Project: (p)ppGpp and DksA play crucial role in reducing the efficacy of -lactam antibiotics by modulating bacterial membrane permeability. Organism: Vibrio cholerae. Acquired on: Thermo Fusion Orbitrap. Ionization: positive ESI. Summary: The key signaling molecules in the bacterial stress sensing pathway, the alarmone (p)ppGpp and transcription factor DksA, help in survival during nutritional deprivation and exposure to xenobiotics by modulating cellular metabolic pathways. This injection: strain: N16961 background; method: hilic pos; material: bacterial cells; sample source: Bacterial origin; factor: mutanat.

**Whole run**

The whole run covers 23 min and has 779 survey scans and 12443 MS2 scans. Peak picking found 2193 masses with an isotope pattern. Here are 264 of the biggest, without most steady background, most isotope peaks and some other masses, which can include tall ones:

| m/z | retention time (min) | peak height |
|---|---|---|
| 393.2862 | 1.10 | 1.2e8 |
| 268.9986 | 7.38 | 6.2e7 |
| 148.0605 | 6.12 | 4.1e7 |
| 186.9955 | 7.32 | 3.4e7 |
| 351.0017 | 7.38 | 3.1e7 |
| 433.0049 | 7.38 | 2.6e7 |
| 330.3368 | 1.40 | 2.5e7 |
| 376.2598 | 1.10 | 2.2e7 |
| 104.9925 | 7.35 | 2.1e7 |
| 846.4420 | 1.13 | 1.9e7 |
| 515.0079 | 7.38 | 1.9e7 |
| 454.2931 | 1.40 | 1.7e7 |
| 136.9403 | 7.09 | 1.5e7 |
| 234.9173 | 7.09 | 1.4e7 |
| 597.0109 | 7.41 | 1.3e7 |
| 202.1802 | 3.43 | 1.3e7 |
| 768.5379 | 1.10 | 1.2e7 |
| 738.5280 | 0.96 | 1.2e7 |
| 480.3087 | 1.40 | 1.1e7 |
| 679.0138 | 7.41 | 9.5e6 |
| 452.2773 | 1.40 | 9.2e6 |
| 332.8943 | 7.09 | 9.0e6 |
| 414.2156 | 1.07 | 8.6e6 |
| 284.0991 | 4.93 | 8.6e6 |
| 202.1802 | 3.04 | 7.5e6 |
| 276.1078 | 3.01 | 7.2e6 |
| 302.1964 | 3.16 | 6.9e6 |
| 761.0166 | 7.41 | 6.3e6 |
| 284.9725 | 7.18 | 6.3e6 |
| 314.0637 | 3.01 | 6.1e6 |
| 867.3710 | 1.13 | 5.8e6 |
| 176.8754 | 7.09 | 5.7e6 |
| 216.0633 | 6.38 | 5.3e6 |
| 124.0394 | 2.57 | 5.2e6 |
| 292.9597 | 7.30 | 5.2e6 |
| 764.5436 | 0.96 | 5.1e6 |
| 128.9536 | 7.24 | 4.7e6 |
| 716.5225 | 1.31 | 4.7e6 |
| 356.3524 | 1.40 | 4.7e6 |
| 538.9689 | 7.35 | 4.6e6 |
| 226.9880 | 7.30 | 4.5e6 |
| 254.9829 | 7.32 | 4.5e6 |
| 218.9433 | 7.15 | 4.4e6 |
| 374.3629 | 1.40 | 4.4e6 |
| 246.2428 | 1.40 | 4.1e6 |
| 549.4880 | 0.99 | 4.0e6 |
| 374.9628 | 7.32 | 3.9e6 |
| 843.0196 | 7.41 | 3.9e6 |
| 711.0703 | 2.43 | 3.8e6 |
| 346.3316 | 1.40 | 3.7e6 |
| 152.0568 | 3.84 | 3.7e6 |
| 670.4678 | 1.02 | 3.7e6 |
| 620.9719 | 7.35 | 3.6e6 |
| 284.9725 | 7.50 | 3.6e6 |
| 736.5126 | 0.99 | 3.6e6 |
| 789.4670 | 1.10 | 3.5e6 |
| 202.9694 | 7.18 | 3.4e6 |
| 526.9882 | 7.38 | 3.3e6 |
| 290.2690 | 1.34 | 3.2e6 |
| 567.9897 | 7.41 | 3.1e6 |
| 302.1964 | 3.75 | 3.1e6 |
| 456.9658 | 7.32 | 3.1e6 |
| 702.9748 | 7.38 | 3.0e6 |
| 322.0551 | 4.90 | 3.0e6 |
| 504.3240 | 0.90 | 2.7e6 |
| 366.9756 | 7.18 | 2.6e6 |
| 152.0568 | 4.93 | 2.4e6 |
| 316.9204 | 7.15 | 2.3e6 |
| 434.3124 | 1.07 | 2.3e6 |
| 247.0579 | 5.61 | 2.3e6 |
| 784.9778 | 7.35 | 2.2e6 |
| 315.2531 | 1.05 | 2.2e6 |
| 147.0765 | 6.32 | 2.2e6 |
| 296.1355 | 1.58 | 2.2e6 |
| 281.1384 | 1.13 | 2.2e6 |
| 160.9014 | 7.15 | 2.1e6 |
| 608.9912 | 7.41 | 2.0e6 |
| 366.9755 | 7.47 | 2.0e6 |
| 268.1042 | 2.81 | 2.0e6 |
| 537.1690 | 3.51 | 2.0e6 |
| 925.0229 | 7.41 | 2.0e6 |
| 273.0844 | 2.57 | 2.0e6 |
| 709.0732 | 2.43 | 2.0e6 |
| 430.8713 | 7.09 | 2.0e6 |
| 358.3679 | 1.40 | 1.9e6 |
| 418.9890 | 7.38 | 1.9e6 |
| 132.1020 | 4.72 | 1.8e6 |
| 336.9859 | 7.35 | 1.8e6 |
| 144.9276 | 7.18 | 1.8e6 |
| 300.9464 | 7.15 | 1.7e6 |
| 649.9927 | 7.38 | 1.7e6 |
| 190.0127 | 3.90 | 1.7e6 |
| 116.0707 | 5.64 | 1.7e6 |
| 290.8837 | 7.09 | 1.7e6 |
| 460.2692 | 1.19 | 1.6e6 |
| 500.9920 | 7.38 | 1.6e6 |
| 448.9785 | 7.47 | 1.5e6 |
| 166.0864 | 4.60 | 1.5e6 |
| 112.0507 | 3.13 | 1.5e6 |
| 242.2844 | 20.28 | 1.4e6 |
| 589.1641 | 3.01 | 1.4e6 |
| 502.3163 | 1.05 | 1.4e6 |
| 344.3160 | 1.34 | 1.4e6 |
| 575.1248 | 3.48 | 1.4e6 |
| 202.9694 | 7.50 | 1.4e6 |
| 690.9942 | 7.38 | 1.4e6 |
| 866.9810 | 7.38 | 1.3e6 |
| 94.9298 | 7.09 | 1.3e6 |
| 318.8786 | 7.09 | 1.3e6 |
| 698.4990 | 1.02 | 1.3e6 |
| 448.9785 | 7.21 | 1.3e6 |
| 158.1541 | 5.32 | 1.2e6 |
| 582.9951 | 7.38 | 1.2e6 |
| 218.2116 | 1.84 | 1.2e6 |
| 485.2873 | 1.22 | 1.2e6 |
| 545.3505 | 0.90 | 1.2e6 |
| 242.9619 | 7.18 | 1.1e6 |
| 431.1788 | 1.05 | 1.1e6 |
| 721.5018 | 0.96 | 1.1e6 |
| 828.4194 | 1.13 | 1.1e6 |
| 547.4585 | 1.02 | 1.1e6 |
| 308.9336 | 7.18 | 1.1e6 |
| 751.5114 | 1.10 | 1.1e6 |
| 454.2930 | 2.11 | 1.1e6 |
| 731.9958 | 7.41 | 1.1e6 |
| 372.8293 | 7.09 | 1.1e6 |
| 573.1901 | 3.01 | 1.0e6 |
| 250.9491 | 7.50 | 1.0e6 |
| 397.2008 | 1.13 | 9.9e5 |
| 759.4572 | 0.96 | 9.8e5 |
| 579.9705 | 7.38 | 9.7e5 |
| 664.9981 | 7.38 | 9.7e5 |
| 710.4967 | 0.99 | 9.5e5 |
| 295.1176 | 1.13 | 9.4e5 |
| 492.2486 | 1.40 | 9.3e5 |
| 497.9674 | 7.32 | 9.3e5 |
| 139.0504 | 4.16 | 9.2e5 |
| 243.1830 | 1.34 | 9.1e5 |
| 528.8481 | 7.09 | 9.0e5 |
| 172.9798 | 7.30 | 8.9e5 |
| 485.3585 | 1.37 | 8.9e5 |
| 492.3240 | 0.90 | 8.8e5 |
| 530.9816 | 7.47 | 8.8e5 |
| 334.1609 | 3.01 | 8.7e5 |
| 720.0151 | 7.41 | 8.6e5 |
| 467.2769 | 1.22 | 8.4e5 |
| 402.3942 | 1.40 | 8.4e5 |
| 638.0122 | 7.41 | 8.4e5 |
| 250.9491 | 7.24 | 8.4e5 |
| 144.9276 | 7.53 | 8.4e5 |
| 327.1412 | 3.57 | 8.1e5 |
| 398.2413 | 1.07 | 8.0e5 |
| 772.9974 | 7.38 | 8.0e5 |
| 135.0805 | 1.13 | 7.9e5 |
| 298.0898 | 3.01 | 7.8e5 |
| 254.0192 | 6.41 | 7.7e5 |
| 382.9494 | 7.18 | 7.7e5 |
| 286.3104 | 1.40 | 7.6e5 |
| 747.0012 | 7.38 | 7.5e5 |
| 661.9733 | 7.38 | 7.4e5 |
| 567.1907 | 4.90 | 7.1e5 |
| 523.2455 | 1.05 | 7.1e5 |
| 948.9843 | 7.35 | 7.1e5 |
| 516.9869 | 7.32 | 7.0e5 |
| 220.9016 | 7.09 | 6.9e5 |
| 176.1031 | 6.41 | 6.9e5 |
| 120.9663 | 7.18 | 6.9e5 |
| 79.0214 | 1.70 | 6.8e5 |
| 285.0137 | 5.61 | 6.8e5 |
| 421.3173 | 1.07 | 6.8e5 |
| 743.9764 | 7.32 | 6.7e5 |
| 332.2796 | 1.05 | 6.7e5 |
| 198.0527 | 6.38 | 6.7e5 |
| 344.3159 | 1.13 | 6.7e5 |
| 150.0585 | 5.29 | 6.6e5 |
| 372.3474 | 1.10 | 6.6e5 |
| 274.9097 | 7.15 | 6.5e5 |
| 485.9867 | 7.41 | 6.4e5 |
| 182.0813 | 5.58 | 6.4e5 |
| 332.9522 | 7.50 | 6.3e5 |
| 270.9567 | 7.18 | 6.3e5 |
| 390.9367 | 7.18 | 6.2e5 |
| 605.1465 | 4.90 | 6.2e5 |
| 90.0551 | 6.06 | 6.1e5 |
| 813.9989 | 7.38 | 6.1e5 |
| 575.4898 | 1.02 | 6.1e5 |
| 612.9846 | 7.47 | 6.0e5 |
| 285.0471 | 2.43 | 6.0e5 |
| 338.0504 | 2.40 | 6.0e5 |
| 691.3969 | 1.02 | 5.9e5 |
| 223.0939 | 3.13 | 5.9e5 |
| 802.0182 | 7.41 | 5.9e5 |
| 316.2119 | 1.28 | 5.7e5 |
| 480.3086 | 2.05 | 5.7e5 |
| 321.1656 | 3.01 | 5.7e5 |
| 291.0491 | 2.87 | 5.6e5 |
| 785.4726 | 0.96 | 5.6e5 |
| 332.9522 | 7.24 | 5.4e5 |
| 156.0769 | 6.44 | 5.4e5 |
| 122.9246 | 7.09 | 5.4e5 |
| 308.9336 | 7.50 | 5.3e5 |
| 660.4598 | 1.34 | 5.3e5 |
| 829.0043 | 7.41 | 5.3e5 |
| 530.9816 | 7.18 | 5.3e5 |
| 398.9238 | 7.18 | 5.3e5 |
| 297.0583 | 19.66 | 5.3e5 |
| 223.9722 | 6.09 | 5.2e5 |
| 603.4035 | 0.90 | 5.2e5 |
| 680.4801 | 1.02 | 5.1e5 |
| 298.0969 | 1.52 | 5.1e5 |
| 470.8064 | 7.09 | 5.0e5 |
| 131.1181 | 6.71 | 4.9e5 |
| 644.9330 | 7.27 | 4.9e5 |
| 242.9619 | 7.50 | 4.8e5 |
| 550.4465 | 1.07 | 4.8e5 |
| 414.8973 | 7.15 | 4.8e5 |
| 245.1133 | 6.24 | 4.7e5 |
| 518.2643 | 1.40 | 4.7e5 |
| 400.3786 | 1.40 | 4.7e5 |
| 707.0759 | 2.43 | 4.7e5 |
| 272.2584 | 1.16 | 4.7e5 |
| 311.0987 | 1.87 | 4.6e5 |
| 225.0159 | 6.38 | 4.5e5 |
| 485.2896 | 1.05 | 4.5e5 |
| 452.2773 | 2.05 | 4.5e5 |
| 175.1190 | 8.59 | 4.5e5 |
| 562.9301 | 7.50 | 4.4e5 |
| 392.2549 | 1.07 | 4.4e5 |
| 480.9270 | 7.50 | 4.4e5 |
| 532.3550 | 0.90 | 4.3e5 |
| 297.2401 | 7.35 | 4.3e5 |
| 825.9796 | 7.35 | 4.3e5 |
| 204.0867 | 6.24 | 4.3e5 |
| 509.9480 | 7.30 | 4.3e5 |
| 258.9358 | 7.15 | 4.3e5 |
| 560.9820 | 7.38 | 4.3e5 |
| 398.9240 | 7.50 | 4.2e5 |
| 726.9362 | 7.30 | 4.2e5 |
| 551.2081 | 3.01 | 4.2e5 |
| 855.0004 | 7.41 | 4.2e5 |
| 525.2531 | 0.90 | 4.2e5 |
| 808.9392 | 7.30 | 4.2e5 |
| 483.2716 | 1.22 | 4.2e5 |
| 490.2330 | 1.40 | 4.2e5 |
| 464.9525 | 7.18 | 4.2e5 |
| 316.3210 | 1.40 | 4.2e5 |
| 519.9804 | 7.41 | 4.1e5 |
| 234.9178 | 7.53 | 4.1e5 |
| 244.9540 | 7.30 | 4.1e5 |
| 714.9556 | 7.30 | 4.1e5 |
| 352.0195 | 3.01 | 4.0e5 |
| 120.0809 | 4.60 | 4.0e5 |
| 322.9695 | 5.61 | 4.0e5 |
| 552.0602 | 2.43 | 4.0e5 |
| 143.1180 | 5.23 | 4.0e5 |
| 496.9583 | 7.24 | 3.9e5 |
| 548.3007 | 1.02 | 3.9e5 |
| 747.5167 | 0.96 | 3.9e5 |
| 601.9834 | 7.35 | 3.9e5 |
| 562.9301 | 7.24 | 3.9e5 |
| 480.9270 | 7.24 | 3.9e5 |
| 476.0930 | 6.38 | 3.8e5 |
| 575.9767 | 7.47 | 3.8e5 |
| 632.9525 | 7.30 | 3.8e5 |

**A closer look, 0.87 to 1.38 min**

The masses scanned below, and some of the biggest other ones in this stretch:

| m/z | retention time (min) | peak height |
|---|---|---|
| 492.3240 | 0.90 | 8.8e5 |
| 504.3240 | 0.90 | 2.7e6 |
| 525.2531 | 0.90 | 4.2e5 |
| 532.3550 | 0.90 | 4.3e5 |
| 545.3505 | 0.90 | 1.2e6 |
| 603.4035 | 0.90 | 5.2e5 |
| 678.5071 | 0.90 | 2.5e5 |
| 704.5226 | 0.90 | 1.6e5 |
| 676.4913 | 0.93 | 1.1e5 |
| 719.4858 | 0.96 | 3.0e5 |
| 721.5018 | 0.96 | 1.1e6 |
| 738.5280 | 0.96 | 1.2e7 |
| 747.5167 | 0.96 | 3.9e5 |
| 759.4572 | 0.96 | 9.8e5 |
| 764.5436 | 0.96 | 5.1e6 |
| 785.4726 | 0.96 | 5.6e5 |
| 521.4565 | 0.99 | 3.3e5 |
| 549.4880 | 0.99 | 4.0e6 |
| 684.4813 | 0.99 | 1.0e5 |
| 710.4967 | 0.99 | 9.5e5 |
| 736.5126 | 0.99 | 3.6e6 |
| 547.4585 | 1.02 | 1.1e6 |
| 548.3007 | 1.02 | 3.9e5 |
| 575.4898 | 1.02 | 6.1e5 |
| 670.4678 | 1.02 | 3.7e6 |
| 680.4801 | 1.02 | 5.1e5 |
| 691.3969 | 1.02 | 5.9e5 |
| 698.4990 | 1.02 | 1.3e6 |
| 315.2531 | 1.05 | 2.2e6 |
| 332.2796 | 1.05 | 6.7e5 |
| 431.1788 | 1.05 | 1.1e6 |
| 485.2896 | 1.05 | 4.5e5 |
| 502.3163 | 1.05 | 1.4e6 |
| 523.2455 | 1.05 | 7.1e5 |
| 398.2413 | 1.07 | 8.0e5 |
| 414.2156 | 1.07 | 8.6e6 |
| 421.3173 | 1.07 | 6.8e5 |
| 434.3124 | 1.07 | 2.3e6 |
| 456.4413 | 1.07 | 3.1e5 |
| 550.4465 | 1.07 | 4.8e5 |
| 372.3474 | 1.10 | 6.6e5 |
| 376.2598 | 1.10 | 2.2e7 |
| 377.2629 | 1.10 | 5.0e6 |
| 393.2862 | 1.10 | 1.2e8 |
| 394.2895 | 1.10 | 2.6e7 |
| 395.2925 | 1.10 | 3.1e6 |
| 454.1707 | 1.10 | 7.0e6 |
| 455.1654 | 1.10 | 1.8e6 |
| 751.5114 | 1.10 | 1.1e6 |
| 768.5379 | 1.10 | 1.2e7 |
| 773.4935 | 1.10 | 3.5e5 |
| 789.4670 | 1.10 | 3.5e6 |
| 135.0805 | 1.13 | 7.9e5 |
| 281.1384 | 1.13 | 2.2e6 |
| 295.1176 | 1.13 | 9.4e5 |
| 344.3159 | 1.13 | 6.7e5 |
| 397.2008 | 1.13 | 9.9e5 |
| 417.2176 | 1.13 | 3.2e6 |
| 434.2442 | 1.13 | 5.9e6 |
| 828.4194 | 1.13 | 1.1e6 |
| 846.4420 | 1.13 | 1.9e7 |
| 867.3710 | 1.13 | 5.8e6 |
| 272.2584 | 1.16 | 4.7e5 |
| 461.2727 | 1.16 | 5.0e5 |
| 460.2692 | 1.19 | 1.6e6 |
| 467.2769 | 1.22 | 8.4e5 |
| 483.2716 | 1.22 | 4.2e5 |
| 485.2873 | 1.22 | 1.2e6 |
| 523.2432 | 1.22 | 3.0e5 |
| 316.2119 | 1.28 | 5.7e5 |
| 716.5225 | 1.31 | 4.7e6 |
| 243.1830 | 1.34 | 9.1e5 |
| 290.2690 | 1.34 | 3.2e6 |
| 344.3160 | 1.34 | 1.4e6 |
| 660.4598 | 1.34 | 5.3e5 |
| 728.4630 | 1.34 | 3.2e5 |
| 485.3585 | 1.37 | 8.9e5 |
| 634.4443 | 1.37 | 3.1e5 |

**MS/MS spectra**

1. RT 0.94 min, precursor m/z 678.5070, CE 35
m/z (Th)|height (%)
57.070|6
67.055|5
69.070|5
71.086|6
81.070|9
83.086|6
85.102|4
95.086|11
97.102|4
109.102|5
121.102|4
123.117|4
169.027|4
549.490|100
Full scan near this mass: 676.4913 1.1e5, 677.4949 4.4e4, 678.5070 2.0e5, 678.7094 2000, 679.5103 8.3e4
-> The ion is C36H73NO8P+. Likely class: Glycerophospholipids.

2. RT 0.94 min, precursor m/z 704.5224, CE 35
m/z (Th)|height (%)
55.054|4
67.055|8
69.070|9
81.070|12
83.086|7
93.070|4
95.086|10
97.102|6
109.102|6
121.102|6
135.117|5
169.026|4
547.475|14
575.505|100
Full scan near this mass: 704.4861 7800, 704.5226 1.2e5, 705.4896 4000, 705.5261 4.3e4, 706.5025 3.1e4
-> The ion is C38H75NO8P+. Likely class: Glycerophospholipids.

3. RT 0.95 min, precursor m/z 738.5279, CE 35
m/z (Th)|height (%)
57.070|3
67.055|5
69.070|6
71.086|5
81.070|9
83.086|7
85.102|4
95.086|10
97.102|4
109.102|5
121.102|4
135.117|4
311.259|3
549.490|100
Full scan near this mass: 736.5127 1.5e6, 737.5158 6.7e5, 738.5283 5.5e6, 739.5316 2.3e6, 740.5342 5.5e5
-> Level 3: PG 32:1 | C38H73O10P | [M+NH4]+.

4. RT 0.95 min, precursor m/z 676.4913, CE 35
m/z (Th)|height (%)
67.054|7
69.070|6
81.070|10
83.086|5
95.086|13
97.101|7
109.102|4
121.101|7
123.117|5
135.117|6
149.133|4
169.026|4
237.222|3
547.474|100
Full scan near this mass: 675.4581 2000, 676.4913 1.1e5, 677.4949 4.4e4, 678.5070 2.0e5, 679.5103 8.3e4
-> The ion is C36H71NO8P+. Likely class: Glycerophospholipids.

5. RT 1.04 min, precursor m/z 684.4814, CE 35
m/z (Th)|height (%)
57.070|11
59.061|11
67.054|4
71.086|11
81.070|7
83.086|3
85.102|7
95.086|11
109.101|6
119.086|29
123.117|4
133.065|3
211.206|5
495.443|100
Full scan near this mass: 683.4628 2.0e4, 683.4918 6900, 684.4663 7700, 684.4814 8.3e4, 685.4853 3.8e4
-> Lipid: PG 28:0 (C34H67O10P, [M+NH4]+).

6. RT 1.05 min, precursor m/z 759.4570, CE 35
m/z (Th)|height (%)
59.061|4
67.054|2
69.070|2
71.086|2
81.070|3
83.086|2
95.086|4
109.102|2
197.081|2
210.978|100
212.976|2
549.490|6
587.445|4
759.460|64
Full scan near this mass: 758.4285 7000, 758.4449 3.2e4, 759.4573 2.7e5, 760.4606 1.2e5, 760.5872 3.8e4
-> Appears at about the same time as scan 3, and together they fit one molecule, C38H73O10P, as [M+NH4]+ there and [M+K]+ here. The ion is then C38H73KO10P+.

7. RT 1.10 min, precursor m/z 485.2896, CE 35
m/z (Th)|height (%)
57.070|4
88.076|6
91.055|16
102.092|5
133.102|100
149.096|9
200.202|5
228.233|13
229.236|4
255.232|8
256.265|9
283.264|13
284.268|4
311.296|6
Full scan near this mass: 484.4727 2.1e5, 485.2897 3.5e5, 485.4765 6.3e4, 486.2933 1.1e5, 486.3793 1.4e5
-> [M+H]+ of C29H40O6, probably CCCc1ccc(C2OC(C(O)CO)C3OC(c4ccc(CCC)cc4)OC(CCC)C3O2)cc1.
Structure candidates for C29H40O6 [M+H]+, most likely first: 0.78 CCCc1ccc(C2OC(C(O)CO)C3OC(c4ccc(CCC)cc4)OC(CCC)C3O2)cc1; 0.22 something else

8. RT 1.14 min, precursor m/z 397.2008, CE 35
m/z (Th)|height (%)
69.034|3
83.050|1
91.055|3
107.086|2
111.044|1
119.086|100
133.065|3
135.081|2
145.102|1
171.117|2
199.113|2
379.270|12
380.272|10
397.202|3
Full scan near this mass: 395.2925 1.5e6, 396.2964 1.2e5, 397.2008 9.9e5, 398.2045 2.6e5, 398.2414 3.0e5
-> The ion is C24H29O5+.
Structure candidates for C24H30O6 [M+H-H2O]+, most likely first: 0.21 Dimethyldibenzylidene sorbitol, Cc1ccc(C2OC3COC(c4ccc(C)c(C)c4)OC3C(C(O)CO)O2)cc1C; 0.07 Cc1ccc(C)c(C2OC3COC(c4cc(C)ccc4C)OC3C(C(O)CO)O2)c1; 0.72 something else

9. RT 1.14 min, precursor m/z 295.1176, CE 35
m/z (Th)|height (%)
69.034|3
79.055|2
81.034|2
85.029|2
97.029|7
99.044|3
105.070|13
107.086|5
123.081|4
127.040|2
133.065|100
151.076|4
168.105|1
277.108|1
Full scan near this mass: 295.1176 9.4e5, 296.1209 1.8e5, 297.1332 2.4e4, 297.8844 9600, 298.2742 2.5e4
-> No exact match. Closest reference: Glucopyranose, 1-O-[(2E)-3-(2-hydroxyphenyl)-1-oxo-2-propen-1-yl]-, O=C(C=Cc1ccccc1O)OC1OC(CO)C(O)C(O)C1O ([M+H-H2O]+ 309.0969), shifted by -13.9793 (+H2 -O). That gives C15H19O6+. Treat the relationship as a lead only.

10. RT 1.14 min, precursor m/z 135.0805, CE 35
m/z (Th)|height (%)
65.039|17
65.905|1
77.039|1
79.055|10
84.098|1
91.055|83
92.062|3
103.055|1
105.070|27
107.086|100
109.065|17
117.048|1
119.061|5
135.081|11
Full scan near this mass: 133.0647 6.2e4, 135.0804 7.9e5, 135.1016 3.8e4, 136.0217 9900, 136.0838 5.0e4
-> The ion is C9H11O+. Likely class: Benzene and substituted derivatives.

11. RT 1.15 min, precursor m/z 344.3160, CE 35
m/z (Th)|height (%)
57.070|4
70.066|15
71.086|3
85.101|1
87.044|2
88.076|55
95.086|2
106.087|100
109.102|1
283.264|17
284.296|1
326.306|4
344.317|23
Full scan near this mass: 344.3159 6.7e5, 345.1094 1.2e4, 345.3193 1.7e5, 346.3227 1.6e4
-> Likely N,N-bis(2-hydroxyethyl)hexadecanamide, CCCCCCCCCCCCCCCC(=O)N(CCO)CCO or a close isomer (C20H41NO3, [M+H]+). Likely class: Fatty Acyls.

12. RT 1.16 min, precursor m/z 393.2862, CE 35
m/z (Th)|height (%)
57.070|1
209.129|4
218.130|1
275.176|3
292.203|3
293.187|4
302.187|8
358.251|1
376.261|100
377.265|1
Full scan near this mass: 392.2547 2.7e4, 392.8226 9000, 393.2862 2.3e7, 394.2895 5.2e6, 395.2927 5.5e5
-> [M+NH4]+ of C21H33N3O3; best candidate, uncertain: CC(C)(C)C(=O)Nc1cc(NC(=O)C(C)(C)C)cc(NC(=O)C(C)(C)C)c1. Likely class: Benzene and substituted derivatives.
Structure candidates for C21H33N3O3 [M+NH4]+, most likely first: 0.66 CC(C)(C)C(=O)Nc1cc(NC(=O)C(C)(C)C)cc(NC(=O)C(C)(C)C)c1; 0.05 N-[3,5-bis(2-methylbutanoylamino)phenyl]-2-methylbutanamide, CCC(C)C(=O)Nc1cc(NC(=O)C(C)CC)cc(NC(=O)C(C)CC)c1; 0.29 something else

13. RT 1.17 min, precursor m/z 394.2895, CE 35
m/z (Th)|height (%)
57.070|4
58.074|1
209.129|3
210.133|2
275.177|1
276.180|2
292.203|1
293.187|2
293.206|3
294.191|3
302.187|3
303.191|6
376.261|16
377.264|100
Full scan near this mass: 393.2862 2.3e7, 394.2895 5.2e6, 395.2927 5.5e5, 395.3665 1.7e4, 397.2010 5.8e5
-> Tentative composition C21H37N4O3+. The selected precursor is its M+1 isotope peak.

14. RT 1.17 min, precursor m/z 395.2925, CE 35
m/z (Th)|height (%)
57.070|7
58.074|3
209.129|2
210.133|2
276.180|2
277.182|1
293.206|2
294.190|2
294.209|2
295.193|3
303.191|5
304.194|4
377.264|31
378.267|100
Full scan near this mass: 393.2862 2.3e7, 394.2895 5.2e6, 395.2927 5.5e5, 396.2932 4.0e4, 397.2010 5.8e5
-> Mass differences fit NH3 to 378.267.

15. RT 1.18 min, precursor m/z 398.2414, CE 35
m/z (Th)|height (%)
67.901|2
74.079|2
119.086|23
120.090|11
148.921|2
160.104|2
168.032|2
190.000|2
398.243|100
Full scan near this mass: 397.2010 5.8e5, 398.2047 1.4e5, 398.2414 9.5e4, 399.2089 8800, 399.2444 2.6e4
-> Appears at about the same time as scan 12, and the two masses fit one molecule, C21H33N3O3, as [M+NH4]+ there and [M+Na]+ here. [M+Na]+ of C21H33N3O3; best candidate, uncertain: CC(C)(C)C(=O)Nc1cc(NC(=O)C(C)(C)C)cc(NC(=O)C(C)(C)C)c1. Likely class: Benzene and substituted derivatives. Another ion of the same compound would help confirm this. The spectrum may be mixed.

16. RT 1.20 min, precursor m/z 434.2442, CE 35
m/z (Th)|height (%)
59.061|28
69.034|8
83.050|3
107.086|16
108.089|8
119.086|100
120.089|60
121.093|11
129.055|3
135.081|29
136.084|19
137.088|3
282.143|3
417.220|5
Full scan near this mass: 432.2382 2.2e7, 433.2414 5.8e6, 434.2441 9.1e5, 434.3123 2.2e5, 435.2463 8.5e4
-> Ranked ion formulas (unconfirmed): C26H32N3O3+, score 0.86. Top candidate: [M+H]+ of C26H31N3O3.

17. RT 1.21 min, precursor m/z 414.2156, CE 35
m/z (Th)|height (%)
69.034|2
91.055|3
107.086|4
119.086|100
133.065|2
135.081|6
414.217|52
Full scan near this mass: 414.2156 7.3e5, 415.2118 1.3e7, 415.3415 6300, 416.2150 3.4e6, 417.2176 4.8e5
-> Appears at about the same time as scan 12, and the two masses fit one molecule, C21H33N3O3, as [M+NH4]+ there and [M+K]+ here. [M+K]+ of C21H33N3O3; best candidate, uncertain: CC(C)(C)C(=O)Nc1cc(NC(=O)C(C)(C)C)cc(NC(=O)C(C)(C)C)c1. Likely class: Benzene and substituted derivatives. Another ion of the same compound would help confirm this.

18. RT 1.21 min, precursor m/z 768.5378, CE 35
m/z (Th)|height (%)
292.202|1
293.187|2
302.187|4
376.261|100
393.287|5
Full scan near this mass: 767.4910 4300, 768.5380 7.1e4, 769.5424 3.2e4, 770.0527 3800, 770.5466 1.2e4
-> Elutes with scan 12, and the two masses fit one molecule, C21H33N3O3, as [M+NH4]+ there and [2M+NH4]+ here. [2M+NH4]+ of C21H33N3O3; best candidate, uncertain: CC(C)(C)C(=O)Nc1cc(NC(=O)C(C)(C)C)cc(NC(=O)C(C)(C)C)c1. Likely class: Benzene and substituted derivatives. Another ion of the same compound would help confirm this.

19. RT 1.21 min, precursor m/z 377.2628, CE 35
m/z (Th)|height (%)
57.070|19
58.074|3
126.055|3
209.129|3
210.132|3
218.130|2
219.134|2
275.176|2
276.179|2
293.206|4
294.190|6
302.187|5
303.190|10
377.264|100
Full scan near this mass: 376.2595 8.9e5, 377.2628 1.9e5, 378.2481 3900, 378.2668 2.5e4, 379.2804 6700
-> [M+H]+ of C21H33N3O3; best candidate, uncertain: CC(C)(C)C(=O)Nc1cc(NC(=O)C(C)(C)C)cc(NC(=O)C(C)(C)C)c1. Likely class: Benzene and substituted derivatives. The selected precursor is its M+1 isotope peak.

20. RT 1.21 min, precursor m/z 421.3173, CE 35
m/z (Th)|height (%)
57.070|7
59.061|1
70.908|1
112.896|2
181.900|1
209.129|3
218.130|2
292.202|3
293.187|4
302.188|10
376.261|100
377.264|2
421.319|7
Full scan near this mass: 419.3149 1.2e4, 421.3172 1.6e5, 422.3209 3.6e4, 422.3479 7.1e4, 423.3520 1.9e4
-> Ranked ion formulas (unconfirmed): C23H41N4O3+, score 0.82. Top candidate: [M+H]+ of C23H40N4O3. Mass differences fit C2H7N to 376.261.

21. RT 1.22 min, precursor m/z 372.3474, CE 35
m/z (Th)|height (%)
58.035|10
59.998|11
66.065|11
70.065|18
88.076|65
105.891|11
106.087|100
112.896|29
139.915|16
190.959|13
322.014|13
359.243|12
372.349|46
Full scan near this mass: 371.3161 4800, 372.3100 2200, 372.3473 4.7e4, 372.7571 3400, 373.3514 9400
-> Tentative composition C22H46NO3+. Likely class: Fatty Acyls.
Structure candidates for C22H45NO3 [M+H]+, most likely first: 0.45 N,N-bis(2-hydroxyethyl)octadecanamide, CCCCCCCCCCCCCCCCCC(=O)N(CCO)CCO; 0.04 (4-amino-3-hydroxybutyl) octadecanoate, CCCCCCCCCCCCCCCCCC(=O)OCCC(O)CN; 0.51 something else

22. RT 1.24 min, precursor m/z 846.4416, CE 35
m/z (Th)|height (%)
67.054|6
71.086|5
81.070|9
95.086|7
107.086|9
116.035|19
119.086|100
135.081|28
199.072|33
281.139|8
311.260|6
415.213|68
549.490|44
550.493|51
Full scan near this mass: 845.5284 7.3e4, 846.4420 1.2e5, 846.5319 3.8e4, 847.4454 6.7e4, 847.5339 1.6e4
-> Tentative composition C48H64NO12+. Another ion of the same compound would help confirm this.

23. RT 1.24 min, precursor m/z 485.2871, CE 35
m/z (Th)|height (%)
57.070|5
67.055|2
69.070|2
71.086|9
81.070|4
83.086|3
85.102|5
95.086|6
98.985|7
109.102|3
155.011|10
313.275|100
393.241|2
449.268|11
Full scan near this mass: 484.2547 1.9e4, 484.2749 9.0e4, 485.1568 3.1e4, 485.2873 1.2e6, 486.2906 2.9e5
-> [M+H]+ of C22H45O9P. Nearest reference: LPG 16:0; the fit is partial.

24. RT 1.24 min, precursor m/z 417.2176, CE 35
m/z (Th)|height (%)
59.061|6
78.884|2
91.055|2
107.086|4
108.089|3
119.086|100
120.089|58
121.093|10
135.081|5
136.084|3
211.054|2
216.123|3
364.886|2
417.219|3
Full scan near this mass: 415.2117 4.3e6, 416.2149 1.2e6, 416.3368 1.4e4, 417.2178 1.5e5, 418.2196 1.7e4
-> Ranked ion formulas (unconfirmed): C26H29N2O3+, score 0.67. Top candidate: [M+H]+ of C26H28N2O3.

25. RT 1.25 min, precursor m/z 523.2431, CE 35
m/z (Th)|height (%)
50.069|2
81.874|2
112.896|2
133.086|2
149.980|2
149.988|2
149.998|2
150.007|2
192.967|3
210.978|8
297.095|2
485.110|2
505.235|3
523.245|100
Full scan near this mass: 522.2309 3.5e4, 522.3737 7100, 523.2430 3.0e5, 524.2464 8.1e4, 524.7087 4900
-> Comes out with scan 23, and the two masses fit one molecule, C22H45O9P, as [M+H]+ there and [M+K]+ here. That would make the ion C22H45KO9P+.

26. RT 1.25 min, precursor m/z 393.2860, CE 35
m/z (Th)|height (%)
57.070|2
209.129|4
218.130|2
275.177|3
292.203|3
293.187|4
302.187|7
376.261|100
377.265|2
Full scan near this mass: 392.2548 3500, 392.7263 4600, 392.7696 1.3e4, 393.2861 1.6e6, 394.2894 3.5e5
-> [M+NH4]+ of C21H33N3O3; best candidate, uncertain: CC(C)(C)C(=O)Nc1cc(NC(=O)C(C)(C)C)cc(NC(=O)C(C)(C)C)c1.
Structure candidates for C21H33N3O3 [M+NH4]+, most likely first: 0.66 CC(C)(C)C(=O)Nc1cc(NC(=O)C(C)(C)C)cc(NC(=O)C(C)(C)C)c1; 0.05 N-[3,5-bis(2-methylbutanoylamino)phenyl]-2-methylbutanamide, CCC(C)C(=O)Nc1cc(NC(=O)C(C)CC)cc(NC(=O)C(C)CC)c1; 0.29 something else

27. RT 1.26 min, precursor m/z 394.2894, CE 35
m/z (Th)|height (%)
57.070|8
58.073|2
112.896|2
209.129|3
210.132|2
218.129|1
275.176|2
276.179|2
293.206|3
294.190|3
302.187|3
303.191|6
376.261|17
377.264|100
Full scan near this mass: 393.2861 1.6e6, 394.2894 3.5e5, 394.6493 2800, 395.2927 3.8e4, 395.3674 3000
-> Tentative composition C21H37N4O3+. The selected precursor is its M+1 isotope peak.

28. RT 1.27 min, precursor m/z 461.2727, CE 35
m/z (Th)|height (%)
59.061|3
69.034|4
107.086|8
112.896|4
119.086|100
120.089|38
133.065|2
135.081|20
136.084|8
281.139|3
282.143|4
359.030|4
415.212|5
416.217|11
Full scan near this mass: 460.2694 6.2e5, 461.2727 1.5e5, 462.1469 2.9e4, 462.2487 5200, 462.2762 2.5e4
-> Mass differences fit C2H7N to 416.217.

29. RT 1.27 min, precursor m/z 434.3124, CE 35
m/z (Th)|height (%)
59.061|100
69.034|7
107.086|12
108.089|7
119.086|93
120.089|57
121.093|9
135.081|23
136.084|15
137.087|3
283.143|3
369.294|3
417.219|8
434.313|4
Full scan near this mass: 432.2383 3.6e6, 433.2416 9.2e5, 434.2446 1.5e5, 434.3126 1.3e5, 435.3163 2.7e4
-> Tentative composition C23H40N5O3+. Another ion of the same compound would help confirm this. The spectrum may be mixed.

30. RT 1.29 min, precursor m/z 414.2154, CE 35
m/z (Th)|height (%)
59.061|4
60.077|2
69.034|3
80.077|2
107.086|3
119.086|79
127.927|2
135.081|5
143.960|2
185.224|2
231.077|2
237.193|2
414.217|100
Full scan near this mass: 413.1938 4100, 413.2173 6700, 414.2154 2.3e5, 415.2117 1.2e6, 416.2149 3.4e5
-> Appears at about the same time as scan 12, and the two masses fit one molecule, C21H33N3O3, as [M+NH4]+ there and [M+K]+ here. [M+K]+ of C21H33N3O3; best candidate, uncertain: CC(C)(C)C(=O)Nc1cc(NC(=O)C(C)(C)C)cc(NC(=O)C(C)(C)C)c1. Another ion of the same compound would help confirm this.

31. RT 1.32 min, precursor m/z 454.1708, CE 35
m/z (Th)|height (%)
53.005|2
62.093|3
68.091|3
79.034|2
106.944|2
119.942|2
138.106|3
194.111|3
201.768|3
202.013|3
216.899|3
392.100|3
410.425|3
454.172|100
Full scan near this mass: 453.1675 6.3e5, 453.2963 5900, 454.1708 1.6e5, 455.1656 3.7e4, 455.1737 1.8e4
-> Tentative composition C24H30KO6+. The selected precursor is its M+1 isotope peak.

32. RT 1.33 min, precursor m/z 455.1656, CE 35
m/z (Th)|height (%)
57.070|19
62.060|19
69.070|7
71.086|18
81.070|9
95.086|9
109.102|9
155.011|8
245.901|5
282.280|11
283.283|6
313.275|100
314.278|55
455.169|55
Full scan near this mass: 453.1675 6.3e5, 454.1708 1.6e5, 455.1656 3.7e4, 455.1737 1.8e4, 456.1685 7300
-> No annotation.

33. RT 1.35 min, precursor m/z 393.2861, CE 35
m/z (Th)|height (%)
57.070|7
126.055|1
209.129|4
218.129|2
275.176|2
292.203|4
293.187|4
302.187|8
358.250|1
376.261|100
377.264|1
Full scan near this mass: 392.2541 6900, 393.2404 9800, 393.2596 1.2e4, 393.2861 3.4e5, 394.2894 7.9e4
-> [M+NH4]+ of C21H33N3O3; best candidate, uncertain: CC(C)(C)C(=O)Nc1cc(NC(=O)C(C)(C)C)cc(NC(=O)C(C)(C)C)c1. Likely class: Benzene and substituted derivatives.
Structure candidates for C21H33N3O3 [M+NH4]+, most likely first: 0.66 CC(C)(C)C(=O)Nc1cc(NC(=O)C(C)(C)C)cc(NC(=O)C(C)(C)C)c1; 0.05 N-[3,5-bis(2-methylbutanoylamino)phenyl]-2-methylbutanamide, CCC(C)C(=O)Nc1cc(NC(=O)C(C)CC)cc(NC(=O)C(C)CC)c1; 0.29 something else

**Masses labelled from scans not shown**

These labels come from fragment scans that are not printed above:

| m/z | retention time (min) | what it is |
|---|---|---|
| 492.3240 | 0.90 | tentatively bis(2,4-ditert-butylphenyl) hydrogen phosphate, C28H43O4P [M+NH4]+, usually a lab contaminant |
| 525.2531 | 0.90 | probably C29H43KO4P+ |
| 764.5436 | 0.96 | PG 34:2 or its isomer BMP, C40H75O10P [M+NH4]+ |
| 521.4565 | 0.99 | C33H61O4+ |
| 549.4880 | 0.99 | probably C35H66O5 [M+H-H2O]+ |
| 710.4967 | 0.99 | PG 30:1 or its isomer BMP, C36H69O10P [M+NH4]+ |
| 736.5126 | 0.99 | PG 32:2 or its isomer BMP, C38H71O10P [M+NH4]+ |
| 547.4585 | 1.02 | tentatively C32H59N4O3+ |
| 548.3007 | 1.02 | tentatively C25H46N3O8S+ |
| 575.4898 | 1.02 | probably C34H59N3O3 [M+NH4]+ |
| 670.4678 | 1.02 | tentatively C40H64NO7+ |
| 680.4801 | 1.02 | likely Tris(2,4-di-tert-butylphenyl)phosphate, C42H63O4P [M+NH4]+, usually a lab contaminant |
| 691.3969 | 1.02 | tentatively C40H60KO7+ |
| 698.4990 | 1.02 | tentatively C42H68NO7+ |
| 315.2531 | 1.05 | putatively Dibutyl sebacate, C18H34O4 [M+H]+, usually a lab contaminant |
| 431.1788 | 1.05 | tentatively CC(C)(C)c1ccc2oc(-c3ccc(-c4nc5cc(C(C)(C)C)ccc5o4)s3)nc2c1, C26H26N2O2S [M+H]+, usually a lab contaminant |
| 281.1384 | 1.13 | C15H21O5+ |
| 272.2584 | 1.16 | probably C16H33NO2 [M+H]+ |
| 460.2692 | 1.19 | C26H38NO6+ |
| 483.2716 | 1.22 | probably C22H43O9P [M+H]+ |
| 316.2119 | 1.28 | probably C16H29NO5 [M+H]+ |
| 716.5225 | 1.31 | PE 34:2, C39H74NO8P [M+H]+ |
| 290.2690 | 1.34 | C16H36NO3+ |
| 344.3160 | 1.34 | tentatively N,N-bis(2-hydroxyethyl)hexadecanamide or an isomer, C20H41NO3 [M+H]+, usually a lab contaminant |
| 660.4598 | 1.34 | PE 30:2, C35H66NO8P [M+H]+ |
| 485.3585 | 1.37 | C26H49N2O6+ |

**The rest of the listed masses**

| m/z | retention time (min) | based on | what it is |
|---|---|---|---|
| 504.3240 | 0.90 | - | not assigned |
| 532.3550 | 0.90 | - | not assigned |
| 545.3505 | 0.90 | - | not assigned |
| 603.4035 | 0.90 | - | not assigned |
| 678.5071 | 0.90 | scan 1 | C36H73NO8P+ |
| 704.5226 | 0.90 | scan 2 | C38H75NO8P+ |
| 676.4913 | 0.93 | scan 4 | C36H71NO8P+ |
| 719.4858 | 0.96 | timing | probably [M+H]+ of the molecule that gives 736.5126 (PG 32:2 or its isomer BMP) |
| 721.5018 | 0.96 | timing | probably [M+H]+ of the molecule that gives 738.5280 (PG 32:1 or its isomer BMP) |
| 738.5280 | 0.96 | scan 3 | PG 32:1 or its isomer BMP, C38H73O10P [M+NH4]+ |
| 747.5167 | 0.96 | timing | probably [M+H]+ of the molecule that gives 764.5436 (PG 34:2 or its isomer BMP) |
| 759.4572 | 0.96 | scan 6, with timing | probably [M+K]+ of the molecule that gives 738.5280 (PG 32:1 or its isomer BMP) |
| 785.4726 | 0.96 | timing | probably [M+K]+ of the molecule that gives 764.5436 (PG 34:2 or its isomer BMP) |
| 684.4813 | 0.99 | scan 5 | PG 28:0 or its isomer BMP, C34H67O10P [M+NH4]+ |
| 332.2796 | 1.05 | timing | probably [M+NH4]+ of the molecule that gives 315.2531 (putatively Dibutyl sebacate), usually a lab contaminant |
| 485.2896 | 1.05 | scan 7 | likely CCCc1ccc(C2OC(C(O)CO)C3OC(c4ccc(CCC)cc4)OC(CCC)C3O2)cc1, C29H40O6 [M+H]+ |
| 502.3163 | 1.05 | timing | probably [M+NH4]+ of the molecule that gives 485.2896 (C29H40O6) |
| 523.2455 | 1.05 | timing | probably [M+K]+ of the molecule that gives 485.2896 (C29H40O6) |
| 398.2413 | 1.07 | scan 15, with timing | probably [M+Na]+ of the molecule that gives 393.2862 (C21H33N3O3), usually a lab contaminant |
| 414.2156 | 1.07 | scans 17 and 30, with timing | probably [M+K]+ of the molecule that gives 393.2862 (C21H33N3O3), usually a lab contaminant |
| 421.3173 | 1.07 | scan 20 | not assigned |
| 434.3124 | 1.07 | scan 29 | tentatively C23H40N5O3+ (the spectrum may be mixed) |
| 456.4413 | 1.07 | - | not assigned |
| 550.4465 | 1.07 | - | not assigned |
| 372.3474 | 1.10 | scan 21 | tentatively C22H46NO3+ |
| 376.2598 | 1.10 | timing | probably [M+H]+ of the molecule that gives 393.2862 (C21H33N3O3), usually a lab contaminant |
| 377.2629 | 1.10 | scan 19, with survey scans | probably an isotope peak of 376.2598 |
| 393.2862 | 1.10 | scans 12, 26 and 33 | tentatively CC(C)(C)C(=O)Nc1cc(NC(=O)C(C)(C)C)cc(NC(=O)C(C)(C)C)c1, C21H33N3O3 [M+NH4]+, usually a lab contaminant |
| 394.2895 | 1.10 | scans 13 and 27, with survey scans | probably an isotope peak of 393.2862 |
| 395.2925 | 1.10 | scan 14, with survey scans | probably an isotope peak of 393.2862 |
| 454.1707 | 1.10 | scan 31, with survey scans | probably an isotope peak of 453.1674 |
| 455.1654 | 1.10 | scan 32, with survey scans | probably an isotope peak of 453.1674 |
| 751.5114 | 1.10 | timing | probably [2M+H]+ of the molecule that gives 393.2862 (C21H33N3O3), usually a lab contaminant |
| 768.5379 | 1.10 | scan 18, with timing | probably [2M+NH4]+ of the molecule that gives 393.2862 (C21H33N3O3), usually a lab contaminant |
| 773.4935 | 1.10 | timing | probably [2M+Na]+ of the molecule that gives 393.2862 (C21H33N3O3), usually a lab contaminant |
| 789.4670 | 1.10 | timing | probably [2M+K]+ of the molecule that gives 393.2862 (C21H33N3O3), usually a lab contaminant |
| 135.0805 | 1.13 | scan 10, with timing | C9H11O+, probably an in-source fragment of the molecule that gives 846.4420 (tentatively C48H64NO12+) |
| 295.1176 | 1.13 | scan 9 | C15H19O6+ |
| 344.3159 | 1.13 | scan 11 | likely N,N-bis(2-hydroxyethyl)hexadecanamide or an isomer, C20H41NO3 [M+H]+, usually a lab contaminant |
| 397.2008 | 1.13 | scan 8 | C24H29O5+ |
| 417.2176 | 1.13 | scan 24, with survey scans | probably an isotope peak of 415.2118 |
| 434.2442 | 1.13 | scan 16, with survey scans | probably an isotope peak of 432.2382 |
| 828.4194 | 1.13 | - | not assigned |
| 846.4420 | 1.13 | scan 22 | tentatively C48H64NO12+ |
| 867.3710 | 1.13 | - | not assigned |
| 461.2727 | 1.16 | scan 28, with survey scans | probably an isotope peak of 460.2692 |
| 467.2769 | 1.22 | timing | probably [M+H-H2O]+ of the molecule that gives 485.2873 (tentatively LPG 16:0 or an isomer) |
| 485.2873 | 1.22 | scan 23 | tentatively LPG 16:0 or an isomer, C22H45O9P [M+H]+ |
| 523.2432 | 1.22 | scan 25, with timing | probably [M+K]+ of the molecule that gives 485.2873 (tentatively LPG 16:0 or an isomer) |
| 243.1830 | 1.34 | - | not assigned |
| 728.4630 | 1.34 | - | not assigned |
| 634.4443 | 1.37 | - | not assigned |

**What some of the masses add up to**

- At 0.96 min, 3 masses probably come from one molecule, PG 32:1 or its isomer BMP (C38H73O10P): 738.5280 [M+NH4]+, 721.5018 [M+H]+ and 759.4572 [M+K]+.
- At 0.96 min, 3 masses probably come from one molecule, PG 34:2 or its isomer BMP (C40H75O10P): 764.5436 [M+NH4]+, 747.5167 [M+H]+ and 785.4726 [M+K]+.
- At 0.99 min, 2 masses probably come from one molecule, PG 32:2 or its isomer BMP (C38H71O10P): 736.5126 [M+NH4]+ and 719.4858 [M+H]+.
- At 1.05 min, 3 masses probably come from one molecule, likely CCCc1ccc(C2OC(C(O)CO)C3OC(c4ccc(CCC)cc4)OC(CCC)C3O2)cc1 (C29H40O6): 485.2896 [M+H]+, 502.3163 [M+NH4]+ and 523.2455 [M+K]+.
- At 1.05 min, 2 masses probably come from one molecule, putatively Dibutyl sebacate (C18H34O4), usually a lab contaminant: 315.2531 [M+H]+ and 332.2796 [M+NH4]+.
- At 1.10 min, 8 masses probably come from one molecule, tentatively CC(C)(C)C(=O)Nc1cc(NC(=O)C(C)(C)C)cc(NC(=O)C(C)(C)C)c1 (C21H33N3O3), usually a lab contaminant: 393.2862 [M+NH4]+, 376.2598 [M+H]+, 398.2413 [M+Na]+, 414.2156 [M+K]+, 751.5114 [2M+H]+, 773.4935 [2M+Na]+, 768.5379 [2M+NH4]+ and 789.4670 [2M+K]+.
- At 1.22 min, 3 masses probably come from one molecule, tentatively LPG 16:0 or an isomer (C22H45O9P): 485.2873 [M+H]+, 523.2432 [M+K]+ and 467.2769 [M+H-H2O]+.